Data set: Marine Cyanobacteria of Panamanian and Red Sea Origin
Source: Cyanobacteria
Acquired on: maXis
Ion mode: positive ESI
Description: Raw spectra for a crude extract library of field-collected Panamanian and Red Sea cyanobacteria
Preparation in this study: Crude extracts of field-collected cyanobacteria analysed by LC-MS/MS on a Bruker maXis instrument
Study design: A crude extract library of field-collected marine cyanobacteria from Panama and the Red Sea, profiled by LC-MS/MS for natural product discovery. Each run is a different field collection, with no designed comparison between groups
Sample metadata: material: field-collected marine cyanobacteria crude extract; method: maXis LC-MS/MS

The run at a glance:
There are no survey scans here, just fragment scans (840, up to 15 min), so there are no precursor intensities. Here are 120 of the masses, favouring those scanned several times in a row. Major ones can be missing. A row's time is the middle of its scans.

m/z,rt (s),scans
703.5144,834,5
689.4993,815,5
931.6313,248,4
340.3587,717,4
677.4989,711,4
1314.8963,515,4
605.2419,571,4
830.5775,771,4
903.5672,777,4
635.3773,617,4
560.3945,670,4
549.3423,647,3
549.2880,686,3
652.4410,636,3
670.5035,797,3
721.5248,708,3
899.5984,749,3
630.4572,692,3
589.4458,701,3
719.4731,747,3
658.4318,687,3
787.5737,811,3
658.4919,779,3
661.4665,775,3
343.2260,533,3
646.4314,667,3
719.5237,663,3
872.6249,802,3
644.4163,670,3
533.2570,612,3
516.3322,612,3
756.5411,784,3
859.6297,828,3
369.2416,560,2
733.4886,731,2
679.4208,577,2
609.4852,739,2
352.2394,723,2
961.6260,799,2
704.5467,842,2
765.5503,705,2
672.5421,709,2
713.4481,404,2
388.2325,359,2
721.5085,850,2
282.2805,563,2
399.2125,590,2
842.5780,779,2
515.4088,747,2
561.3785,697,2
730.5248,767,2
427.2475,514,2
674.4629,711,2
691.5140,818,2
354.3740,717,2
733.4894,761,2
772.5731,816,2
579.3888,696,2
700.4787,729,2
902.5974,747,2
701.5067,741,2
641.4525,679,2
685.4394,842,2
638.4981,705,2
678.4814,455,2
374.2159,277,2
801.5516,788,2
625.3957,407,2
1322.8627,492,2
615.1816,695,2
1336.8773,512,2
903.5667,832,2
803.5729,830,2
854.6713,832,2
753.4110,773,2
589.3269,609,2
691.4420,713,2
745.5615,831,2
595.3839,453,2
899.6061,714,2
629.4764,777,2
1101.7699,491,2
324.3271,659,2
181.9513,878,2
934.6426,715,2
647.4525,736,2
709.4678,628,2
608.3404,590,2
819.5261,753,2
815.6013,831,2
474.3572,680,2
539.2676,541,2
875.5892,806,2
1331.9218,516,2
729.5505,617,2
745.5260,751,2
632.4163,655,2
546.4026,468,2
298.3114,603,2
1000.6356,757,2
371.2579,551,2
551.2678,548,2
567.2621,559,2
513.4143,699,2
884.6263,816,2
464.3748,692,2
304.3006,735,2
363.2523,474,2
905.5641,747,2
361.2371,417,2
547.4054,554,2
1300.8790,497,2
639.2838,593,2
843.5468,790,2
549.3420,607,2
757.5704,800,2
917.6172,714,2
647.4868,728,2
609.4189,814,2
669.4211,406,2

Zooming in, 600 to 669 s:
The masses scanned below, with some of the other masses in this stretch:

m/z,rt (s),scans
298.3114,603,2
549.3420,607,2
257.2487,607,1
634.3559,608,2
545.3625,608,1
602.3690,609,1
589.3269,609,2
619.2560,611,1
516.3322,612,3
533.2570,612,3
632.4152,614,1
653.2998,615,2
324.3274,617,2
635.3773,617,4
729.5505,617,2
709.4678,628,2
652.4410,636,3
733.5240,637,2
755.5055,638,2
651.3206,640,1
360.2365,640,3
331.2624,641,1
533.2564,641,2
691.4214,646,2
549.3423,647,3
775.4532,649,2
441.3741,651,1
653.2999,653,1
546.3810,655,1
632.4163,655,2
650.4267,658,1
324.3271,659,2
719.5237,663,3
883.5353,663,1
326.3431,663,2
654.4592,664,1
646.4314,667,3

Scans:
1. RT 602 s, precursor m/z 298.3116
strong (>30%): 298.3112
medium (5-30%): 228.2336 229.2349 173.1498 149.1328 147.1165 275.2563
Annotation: Assigned product ions: 228.2336 C14H30NO+, 149.1328 C11H17+. [M+H]+ of C19H39NO; probably amylamine-C14:0, CCCCCCCCCCCCCC(=O)NCCCCC or a near isomer.

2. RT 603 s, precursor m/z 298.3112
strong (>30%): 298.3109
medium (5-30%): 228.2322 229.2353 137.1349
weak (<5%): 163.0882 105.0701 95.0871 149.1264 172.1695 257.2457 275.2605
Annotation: Tentatively amylamine-C14:0, CCCCCCCCCCCCCC(=O)NCCCCC or a related isomer (C19H39NO, [M+H]+).

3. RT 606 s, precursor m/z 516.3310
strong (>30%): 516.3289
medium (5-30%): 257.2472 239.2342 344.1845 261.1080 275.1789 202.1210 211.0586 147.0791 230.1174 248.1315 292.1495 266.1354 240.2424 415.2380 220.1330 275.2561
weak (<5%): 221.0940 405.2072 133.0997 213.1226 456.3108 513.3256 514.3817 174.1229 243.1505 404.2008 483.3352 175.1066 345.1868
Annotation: Mass differences fit C2H4O2 to 456.3108. Ion C28H47NNaO6+, likely [M+Na]+ of C28H47NO6; structure open. A better scan would help confirm this. Estimated probability 0.85.

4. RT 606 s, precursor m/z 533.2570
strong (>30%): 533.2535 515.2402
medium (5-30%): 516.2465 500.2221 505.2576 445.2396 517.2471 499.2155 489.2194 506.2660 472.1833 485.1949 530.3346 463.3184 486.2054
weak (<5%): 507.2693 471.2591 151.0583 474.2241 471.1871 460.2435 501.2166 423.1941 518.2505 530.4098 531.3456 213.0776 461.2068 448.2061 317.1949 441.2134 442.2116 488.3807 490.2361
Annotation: Reads as siloxane background ion. A better scan would help confirm this. Estimated probability 0.93.

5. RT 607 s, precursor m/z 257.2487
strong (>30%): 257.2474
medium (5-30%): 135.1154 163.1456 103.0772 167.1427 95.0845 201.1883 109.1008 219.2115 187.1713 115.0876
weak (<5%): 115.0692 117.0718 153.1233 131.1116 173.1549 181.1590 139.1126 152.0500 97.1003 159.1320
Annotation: Ion formula probably C16H33O2+. A better scan would help confirm this.

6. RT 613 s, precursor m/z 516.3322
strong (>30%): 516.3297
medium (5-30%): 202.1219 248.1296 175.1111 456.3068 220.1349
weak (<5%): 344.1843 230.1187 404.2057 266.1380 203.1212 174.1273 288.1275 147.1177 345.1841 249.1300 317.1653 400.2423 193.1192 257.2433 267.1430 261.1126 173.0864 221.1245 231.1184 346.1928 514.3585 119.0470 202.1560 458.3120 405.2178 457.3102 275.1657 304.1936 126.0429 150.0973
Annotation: Mass differences fit C2H4O2 to 456.3068. Ion C28H47NNaO6+, likely [M+Na]+ of C28H47NO6; structure open. A better scan would help confirm this. Estimated probability 0.86.

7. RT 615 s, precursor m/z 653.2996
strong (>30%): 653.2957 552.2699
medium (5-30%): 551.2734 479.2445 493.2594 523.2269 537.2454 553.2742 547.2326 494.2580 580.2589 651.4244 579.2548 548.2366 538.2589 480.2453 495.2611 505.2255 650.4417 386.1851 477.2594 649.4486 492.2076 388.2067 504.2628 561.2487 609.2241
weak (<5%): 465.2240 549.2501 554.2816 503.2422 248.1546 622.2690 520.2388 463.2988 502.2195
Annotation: Ion C37H41N4O7+, likely [M+H]+ of C37H40N4O7; structure open. A better scan would help confirm this. Estimated probability 0.77.

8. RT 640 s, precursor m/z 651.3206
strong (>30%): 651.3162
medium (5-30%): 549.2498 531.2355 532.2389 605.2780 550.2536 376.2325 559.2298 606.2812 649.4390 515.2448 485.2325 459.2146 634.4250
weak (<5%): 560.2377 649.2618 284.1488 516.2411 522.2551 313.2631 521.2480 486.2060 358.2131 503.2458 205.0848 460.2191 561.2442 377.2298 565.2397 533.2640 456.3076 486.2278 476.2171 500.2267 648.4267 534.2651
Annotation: Mass differences fit C2H6O to 605.2780. Ion C38H43N4O6+, likely [M+H]+ of C38H42N4O6; structure open. A better scan would help confirm this. Estimated probability 0.83.

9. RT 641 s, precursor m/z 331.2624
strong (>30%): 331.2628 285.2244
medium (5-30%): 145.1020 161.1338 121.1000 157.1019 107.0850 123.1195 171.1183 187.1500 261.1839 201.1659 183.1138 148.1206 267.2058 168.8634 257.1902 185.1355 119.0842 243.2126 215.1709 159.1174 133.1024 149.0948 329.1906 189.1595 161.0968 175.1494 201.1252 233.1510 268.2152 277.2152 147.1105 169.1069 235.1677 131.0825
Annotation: Tentatively the lipid FA 20:5 ethyl ester (C22H34O2, [M+H]+). Estimated probability 0.57.

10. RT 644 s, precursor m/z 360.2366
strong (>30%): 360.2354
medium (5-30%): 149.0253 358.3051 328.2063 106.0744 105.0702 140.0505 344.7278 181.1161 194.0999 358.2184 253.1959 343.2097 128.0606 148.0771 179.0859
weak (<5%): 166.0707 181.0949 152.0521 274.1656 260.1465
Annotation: Mass differences fit NH3 to 343.2097. Assigned ions: 328.2063 C21H30NS+, 105.0702 C8H9+. Ion formula probably C22H34NOS+. Estimated probability 0.77.

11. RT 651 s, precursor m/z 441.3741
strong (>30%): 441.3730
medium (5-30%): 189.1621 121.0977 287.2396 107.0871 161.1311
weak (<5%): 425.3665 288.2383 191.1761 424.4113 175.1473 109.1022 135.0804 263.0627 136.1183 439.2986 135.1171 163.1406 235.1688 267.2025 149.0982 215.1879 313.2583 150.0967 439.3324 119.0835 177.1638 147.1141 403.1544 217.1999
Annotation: Peaks explained: 287.2396 C20H31O+, 189.1621 C14H21+, 107.0871 C8H11+. The ion is C30H49O2+.

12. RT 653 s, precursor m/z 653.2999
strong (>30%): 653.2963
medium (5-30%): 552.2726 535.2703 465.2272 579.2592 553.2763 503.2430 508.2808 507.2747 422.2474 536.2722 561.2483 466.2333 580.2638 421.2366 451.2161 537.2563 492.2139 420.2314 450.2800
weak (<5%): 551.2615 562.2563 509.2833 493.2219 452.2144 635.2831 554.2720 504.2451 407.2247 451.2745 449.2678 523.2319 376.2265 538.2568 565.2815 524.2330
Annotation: Assigned product ions: 580.2638 C36H38NO6+, 579.2592 C34H35N4O5+, 561.2483 C34H33N4O4+. Ion C37H41N4O7+, likely [M+H]+ of C37H40N4O7; structure open. Estimated probability 0.81.

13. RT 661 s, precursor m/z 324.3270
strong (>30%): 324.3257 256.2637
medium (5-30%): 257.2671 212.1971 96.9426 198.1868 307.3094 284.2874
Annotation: Mass differences fit C5H8 to 256.2637. Ion C21H42NO+, likely [M+H]+ of C21H41NO; structure open.

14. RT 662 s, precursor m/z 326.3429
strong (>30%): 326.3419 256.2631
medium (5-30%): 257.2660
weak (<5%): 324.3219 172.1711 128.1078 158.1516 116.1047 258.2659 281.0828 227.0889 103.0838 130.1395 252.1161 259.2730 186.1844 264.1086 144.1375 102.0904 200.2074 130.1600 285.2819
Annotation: Ion C21H44NO+, likely [M+H]+ of C21H43NO; structure open. Estimated probability 0.94. Class: Fatty Acyls.
Possible structures for C21H43NO [M+H]+ (probability): amylamine-C16:0, CCCCCCCCCCCCCCCC(=O)NCCCCC, p=0.16; N-(3-methylbutyl)hexadecanamide, CCCCCCCCCCCCCCCC(=O)NCCC(C)C, p=0.10; CCCCCCCCCCCCCCCC(=O)NCC(C)CC (in silico), p=0.06; other, p=0.68

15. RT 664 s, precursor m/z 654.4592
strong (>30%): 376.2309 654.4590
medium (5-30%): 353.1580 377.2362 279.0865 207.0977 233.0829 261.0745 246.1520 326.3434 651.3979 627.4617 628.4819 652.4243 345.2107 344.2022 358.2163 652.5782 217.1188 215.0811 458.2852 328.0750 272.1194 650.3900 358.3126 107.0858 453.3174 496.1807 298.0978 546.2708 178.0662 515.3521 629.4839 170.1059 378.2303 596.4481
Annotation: Ion formula probably C36H64NO9+. Estimated probability 0.53.

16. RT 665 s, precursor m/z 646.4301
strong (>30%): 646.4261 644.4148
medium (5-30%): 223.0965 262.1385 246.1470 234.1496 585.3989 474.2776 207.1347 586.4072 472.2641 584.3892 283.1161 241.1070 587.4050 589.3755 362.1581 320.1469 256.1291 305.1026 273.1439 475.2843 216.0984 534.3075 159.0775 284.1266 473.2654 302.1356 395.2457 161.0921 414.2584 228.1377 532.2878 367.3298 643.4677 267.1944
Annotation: Mass differences fit C2H4O2 to 586.4072. Ion formula probably C35H61NNaO8+. A better scan would help confirm this. Estimated probability 0.69.

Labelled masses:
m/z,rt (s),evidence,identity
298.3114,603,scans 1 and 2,"likely amylamine-C14:0 or an isomer, C19H39NO [M+H]+"
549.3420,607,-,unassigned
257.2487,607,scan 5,tentatively C16H33O2+
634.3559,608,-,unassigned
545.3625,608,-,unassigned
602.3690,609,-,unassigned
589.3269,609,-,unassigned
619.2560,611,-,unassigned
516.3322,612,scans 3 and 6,probably C28H47NO6 [M+Na]+
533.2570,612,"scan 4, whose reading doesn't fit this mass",unassigned
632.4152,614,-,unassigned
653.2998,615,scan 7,probably C37H40N4O7 [M+H]+
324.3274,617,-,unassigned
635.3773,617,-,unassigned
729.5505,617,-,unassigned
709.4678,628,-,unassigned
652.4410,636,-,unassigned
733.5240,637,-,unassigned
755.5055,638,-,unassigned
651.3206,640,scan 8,probably C38H42N4O6 [M+H]+
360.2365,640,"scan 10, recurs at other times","tentatively C22H34NOS+ (perhaps background, or a peak's tail)"
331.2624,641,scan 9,"tentatively FA 20:5 ethyl ester, C22H34O2 [M+H]+"
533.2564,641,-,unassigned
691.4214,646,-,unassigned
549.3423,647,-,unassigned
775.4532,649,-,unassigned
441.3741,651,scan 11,probably C30H49O2+
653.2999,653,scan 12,probably C37H40N4O7 [M+H]+
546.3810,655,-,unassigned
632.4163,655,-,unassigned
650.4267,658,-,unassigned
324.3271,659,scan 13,probably C21H41NO [M+H]+
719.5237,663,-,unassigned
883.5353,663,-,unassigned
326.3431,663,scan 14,probably C21H43NO [M+H]+
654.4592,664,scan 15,tentatively C36H64NO9+
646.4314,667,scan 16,tentatively C35H61NNaO8+